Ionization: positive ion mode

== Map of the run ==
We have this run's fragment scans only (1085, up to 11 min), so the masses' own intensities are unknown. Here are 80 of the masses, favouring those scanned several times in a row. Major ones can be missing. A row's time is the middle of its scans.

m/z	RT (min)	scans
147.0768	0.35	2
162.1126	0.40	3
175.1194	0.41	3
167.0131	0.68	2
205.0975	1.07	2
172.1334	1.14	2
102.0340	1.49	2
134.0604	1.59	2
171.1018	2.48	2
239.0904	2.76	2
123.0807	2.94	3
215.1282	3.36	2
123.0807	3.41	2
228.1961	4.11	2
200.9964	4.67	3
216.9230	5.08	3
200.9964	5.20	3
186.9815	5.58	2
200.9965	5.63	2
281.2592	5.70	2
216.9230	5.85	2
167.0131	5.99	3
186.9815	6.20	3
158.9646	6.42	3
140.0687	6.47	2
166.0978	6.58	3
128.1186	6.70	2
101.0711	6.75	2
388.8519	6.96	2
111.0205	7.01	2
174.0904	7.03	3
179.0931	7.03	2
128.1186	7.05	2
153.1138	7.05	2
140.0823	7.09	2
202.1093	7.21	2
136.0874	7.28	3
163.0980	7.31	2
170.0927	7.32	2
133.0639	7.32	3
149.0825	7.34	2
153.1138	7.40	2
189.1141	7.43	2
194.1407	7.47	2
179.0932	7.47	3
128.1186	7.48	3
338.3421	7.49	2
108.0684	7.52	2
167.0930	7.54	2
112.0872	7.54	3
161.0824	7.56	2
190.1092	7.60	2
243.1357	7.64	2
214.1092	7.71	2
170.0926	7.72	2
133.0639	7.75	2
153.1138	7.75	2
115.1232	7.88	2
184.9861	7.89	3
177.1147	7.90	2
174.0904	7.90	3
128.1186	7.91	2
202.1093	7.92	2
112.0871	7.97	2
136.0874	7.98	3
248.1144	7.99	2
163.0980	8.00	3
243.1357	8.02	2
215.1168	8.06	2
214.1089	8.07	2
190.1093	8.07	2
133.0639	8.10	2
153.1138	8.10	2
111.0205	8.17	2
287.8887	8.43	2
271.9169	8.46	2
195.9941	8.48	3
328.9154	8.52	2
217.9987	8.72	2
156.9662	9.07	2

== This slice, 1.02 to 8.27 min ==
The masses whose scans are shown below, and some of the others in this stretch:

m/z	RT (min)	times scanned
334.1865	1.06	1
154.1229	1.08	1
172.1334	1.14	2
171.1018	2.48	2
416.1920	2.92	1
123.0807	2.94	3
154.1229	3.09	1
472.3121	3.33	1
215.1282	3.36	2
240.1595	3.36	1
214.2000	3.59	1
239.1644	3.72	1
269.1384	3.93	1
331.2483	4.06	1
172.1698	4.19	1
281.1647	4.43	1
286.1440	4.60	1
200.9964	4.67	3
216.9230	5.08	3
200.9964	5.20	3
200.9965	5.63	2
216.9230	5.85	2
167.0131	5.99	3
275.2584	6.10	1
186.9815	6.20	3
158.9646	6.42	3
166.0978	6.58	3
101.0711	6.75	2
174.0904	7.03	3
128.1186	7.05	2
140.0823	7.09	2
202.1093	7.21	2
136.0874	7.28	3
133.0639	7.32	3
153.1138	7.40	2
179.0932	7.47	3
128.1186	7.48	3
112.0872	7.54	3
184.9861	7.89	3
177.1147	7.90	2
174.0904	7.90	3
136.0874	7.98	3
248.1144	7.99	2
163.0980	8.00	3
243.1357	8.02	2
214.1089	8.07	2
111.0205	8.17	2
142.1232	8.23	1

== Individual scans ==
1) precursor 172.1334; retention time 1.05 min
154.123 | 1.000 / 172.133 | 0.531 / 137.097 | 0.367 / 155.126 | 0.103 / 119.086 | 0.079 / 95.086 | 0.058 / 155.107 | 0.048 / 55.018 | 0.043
gabapentin, C9H17NO2, [M+H]+, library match (level 2). SMILES C1CCCC(CN)(CC(=O)O)C1 No standard was run, so an isomer is possible.
Peaks: 172.133: C9H18NO2+ precursor; 155.107: C9H15O2+ (NH3 lost); 154.123: C9H16NO+ (H2O lost); 137.097: C9H13O+ (H2O + NH3 lost); 119.086: C9H11+ (2 H2O + NH3 lost); 95.086: C7H11+ (C2H7NO2 lost); 55.018: C3H3O+ (C6H15NO lost)

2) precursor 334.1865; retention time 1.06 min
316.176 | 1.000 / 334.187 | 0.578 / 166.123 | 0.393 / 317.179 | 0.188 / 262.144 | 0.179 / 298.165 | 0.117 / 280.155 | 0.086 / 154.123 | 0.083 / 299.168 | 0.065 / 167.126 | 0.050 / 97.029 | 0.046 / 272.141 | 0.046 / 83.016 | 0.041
Ion C15H28NO7+, likely [M+H]+ of C15H27NO7; structure open. Estimated probability 0.90.
Peaks: 334.187: C15H28NO7+ precursor; 316.176: C15H26NO6+ (H2O lost); 298.165: C15H24NO5+ (2 H2O lost); 280.155: C15H22NO4+ (3 H2O lost); 262.144: C15H20NO3+; 166.123: C10H16NO+ (C5H12O6 lost); 154.123: C9H16NO+ (C6H12O6 lost); 97.029: C5H5O2+

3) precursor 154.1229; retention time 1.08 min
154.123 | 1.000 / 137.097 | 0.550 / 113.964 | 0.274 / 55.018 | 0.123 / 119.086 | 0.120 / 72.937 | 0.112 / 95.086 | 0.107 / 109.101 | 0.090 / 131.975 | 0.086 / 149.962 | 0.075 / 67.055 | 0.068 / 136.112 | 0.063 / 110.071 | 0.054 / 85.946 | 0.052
Comes out with scan 1, and together they fit one molecule, C9H17NO2, as [M+H]+ there and [M+H-H2O]+ here. [M+H-H2O]+ of C9H17NO2, probably gabapentin, NCC1(CC(=O)O)CCCCC1. Estimated probability 0.76.
Peaks: 154.123: C9H16NO+ precursor; 137.097: C9H13O+ (NH3 lost); 136.112: C9H14N+ (H2O lost); 119.086: C9H11+ (H2O + NH3 lost); 109.101: C8H13+ (CH3NO lost); 95.086: C7H11+ (C2H5NO lost); 67.055: C5H7+ (C4H9NO lost); 55.018: C3H3O+ (C6H13N lost)
Structure candidates for C9H17NO2 [M+H-H2O]+, most likely first: 76% gabapentin, NCC1(CC(=O)O)CCCCC1; 24% other

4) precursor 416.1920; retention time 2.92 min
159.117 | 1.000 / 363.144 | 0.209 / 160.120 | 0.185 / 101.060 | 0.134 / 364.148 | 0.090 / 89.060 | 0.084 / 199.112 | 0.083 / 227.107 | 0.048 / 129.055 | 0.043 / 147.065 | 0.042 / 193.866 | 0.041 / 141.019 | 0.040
Ion C19H30NO9+, likely [M+NH4]+ of C19H26O9; structure open. Estimated probability 0.95.
Peaks: 363.144: C19H23O7+ (2 H2O + NH3 lost); 227.107: C15H15O2+; 199.112: C14H15O+; 159.117: C12H15+; 147.065: C6H11O4+; 141.019: C6H5O4+; 129.055: C6H9O3+; 101.060: C5H9O2+; 89.060: C4H9O2+

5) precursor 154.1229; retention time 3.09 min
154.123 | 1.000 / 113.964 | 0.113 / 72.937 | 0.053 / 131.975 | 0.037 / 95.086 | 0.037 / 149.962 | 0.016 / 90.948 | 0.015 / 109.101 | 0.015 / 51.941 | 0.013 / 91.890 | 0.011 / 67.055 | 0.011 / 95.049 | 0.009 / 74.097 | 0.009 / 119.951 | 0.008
Reads as inorganic or metal-containing ion. Estimated probability 0.80.

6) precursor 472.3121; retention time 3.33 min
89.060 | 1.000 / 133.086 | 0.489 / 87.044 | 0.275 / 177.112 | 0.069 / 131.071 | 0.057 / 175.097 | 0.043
Ion C21H46NO10+, likely [M+NH4]+ of C21H42O10; structure open. Estimated probability 0.90. Likely class: Organooxygen compounds.
Peaks: 177.112: C8H17O4+; 175.097: C8H15O4+; 133.086: C6H13O3+; 131.071: C6H11O3+; 89.060: C4H9O2+; 87.044: C4H7O2+
Structure candidates for C21H42O10 [M+NH4]+, most likely first: 8% C=C(C)OCCOCCOCCOCCOCCOCCOCCOCCOCCO (in silico); 4% CC1(C)OCCOCCOCCOCCOCCOCCOCCOCCOCCO1 (in silico); 88% other

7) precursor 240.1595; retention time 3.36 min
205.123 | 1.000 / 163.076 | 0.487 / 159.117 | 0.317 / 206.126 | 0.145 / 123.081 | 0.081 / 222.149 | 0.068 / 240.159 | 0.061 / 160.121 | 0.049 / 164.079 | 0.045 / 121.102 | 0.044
Ion formula C13H22NO3+; adduct and structure open. Estimated probability 1.00.
Peaks: 240.159: C13H22NO3+ precursor; 222.149: C13H20NO2+ (H2O lost); 205.123: C13H17O2+ (H2O + NH3 lost); 163.076: C10H11O2+; 159.117: C12H15+; 123.081: C8H11O+ (C5H11NO2 lost); 121.102: C9H13+ (C4H9NO3 lost)

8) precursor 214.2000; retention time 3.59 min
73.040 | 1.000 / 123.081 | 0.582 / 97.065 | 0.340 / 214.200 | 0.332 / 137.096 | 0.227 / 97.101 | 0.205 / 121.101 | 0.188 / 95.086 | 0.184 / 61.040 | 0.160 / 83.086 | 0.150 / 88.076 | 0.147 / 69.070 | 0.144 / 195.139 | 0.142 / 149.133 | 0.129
Ion C12H25N2O+, likely [M+H]+ of C12H24N2O; structure open. What was isolated is the M+1 isotope of that ion. Estimated probability 0.70.

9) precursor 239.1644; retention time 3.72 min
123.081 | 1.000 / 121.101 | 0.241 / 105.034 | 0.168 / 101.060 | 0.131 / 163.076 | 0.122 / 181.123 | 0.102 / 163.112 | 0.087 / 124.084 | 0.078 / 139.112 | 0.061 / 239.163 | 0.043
Ion C14H23O3+, likely [M+H]+ of C14H22O3; structure open. Estimated probability 0.91.
Peaks: 239.163: C14H23O3+ precursor; 181.123: C11H17O2+ (C3H6O lost); 163.112: C11H15O+ (C3H8O2 lost); 139.112: C9H15O+ (C5H8O2 lost); 123.081: C8H11O+ (C6H12O2 lost); 121.101: C9H13+ (C5H10O3 lost); 105.034: C7H5O+; 101.060: C5H9O2+ (C9H14O lost)
Structure candidates for C14H22O3 [M+H]+, most likely first: 11% 2-[(3S,4R)-4-methyl-2-oxo-3-(3-oxobutyl)cyclohexyl]propanal, CC(=O)CCC1C(=O)C(C(C)C=O)CCC1C; 3% CC(=O)CC=C=C1C(C)(C)CC(O)CC1(C)O; 86% other

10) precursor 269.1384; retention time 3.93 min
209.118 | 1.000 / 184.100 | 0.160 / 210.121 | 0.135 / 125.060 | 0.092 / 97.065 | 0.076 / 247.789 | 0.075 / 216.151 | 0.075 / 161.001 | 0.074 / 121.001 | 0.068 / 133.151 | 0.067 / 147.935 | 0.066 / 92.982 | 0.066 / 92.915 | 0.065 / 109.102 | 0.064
Ion formula C14H21O5+; adduct and structure open. Another ion of the same compound would help confirm this. Estimated probability 0.93.
Peaks: 209.118: C12H17O3+ (C2H4O2 lost); 125.060: C7H9O2+ (C7H12O3 lost); 109.102: C8H13+ (C6H8O5 lost); 97.065: C6H9O+ (C8H12O4 lost)

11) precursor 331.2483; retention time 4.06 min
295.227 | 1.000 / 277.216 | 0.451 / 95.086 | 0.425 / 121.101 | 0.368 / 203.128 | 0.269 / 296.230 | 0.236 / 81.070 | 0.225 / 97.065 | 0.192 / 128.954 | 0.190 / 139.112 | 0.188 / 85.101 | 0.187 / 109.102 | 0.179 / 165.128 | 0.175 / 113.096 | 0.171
Ion C18H35O5+, likely [M+H]+ of C18H34O5; structure open. Estimated probability 0.93.
Peaks: 295.227: C18H31O3+ (2 H2O lost); 277.216: C18H29O2+ (3 H2O lost); 203.128: C10H19O4+ (C8H16O lost); 165.128: C11H17O+; 139.112: C9H15O+ (C9H20O4 lost); 121.101: C9H13+; 113.096: C7H13O+; 109.102: C8H13+; 97.065: C6H9O+; 95.086: C7H11+; 85.101: C6H13+; 81.070: C6H9+

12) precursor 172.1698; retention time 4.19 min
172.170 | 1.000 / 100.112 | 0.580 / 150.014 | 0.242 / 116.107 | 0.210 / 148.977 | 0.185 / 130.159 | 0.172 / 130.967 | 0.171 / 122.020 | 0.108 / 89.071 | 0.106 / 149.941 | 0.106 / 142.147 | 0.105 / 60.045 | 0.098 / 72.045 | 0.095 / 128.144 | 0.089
Ion C10H22NO+, likely [M+H]+ of C10H21NO; structure open. Estimated probability 0.95.
Peaks: 172.170: C10H22NO+ precursor; 130.159: C8H20N+ (C2H2O lost); 128.144: C8H18N+ (C2H4O lost); 116.107: C6H14NO+ (C4H8 lost); 100.112: C6H14N+ (C4H8O lost); 72.045: C3H6NO+ (C7H16 lost); 60.045: C2H6NO+ (C8H16 lost)
Structure candidates for C10H21NO [M+H]+, most likely first: 19% N,N-Dibutylacetamide, CCCCN(CCCC)C(C)=O; 81% other

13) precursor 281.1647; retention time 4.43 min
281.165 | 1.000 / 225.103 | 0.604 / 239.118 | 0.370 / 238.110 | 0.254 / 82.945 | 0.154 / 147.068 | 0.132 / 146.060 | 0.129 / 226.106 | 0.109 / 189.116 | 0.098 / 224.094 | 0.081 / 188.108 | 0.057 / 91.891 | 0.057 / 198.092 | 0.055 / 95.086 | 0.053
Ion formula probably C18H21N2O+. Estimated probability 0.73.
Peaks: 281.165: C18H21N2O+ precursor; 239.118: C15H15N2O+ (C3H6 lost); 238.110: C15H14N2O+•; 225.103: C14H13N2O+ (C4H8 lost); 224.094: C14H12N2O+•; 198.092: C13H12NO+ (C5H9N lost); 189.116: C12H15NO+•; 188.108: C12H14NO+ (C6H7N lost); 147.068: C9H9NO+•; 146.060: C9H8NO+ (C9H13N lost); 95.086: C7H11+ (C11H10N2O lost)

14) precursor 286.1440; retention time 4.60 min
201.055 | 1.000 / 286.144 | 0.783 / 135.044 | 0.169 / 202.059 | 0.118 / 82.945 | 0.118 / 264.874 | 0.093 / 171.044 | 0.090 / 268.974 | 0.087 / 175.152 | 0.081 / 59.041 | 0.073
Ion formula C17H20NO3+; adduct and structure open. Estimated probability 1.00.
Peaks: 286.144: C17H20NO3+ precursor; 201.055: C12H9O3+ (C5H11N lost); 171.044: C11H7O2+ (C6H13NO lost); 135.044: C8H7O2+ (C9H13NO lost)

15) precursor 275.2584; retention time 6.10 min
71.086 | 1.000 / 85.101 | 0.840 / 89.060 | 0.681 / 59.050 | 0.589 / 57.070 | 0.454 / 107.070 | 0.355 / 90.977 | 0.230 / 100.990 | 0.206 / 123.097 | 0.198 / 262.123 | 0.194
Ion C16H35O3+, likely [M+H]+ of C16H34O3; structure open. Estimated probability 0.95.
Peaks: 107.070: C4H11O3+ (C12H24 lost); 85.101: C6H13+ (C10H22O3 lost); 71.086: C5H11+; 59.050: C3H7O+; 57.070: C4H9+
Structure candidates for C16H34O3 [M+H]+, most likely first: 36% 1-(1-decoxypropan-2-yloxy)propan-2-ol, CCCCCCCCCCOCC(C)OCC(C)O; 8% 2-(2-dodecoxyethoxy)ethanol, CCCCCCCCCCCCOCCOCCO; 4% 2-(2-decoxypropoxy)propan-1-ol, CCCCCCCCCCOC(C)COC(C)CO; 52% other

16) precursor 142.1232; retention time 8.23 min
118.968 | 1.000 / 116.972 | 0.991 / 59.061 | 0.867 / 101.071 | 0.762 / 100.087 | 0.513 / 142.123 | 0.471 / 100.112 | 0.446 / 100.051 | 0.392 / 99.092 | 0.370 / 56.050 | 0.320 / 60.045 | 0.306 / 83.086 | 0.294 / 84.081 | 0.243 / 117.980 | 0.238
Ion formula probably C8H16NO+. The call may need more than this one scan. Much of the strong signal is not assigned to this ion.

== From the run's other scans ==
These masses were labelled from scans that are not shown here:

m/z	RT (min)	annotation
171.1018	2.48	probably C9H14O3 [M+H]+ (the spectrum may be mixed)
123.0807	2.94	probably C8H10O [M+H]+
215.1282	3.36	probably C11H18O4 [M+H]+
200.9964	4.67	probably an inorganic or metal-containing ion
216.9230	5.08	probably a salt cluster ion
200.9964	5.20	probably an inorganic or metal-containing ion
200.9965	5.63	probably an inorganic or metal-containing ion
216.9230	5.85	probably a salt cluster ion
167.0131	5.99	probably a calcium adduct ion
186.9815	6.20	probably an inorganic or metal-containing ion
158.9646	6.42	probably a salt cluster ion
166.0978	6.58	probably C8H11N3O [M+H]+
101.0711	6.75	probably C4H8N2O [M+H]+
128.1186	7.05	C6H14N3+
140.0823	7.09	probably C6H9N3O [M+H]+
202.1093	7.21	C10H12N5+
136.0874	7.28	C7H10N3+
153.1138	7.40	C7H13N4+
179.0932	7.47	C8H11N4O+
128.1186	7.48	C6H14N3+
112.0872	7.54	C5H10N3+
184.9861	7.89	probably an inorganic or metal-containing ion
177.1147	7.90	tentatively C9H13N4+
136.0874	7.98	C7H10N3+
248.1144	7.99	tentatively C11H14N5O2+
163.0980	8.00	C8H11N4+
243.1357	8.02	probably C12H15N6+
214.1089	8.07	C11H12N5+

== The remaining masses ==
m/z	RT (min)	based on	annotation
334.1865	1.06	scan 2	probably C15H27NO7 [M+H]+
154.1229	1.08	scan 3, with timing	probably [M+H-H2O]+ of the molecule that gives 172.1334 (putatively gabapentin)
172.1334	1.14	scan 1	putatively gabapentin, C9H17NO2 [M+H]+
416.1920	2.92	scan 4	probably C19H26O9 [M+NH4]+
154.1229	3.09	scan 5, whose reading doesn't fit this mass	unassigned
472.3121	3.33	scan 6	probably C21H42O10 [M+NH4]+, in a PEG-type series, so probably a contaminant
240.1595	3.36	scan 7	C13H22NO3+
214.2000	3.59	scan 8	perhaps an isotope peak of C12H25N2O+
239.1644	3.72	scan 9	probably C14H22O3 [M+H]+
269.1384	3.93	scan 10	probably C14H21O5+
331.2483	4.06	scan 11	probably C18H34O5 [M+H]+
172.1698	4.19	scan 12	probably C10H21NO [M+H]+
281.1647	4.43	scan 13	tentatively C18H21N2O+
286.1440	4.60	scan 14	C17H20NO3+
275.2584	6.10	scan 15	probably C16H34O3 [M+H]+
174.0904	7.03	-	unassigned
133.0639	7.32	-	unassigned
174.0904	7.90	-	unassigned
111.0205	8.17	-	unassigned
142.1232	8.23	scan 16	tentatively C8H16NO+ (the spectrum may be mixed)

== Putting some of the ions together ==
- At 1.14 min, 2 masses probably come from one molecule, putatively gabapentin (C9H17NO2): 172.1334 [M+H]+ and 154.1229 [M+H-H2O]+.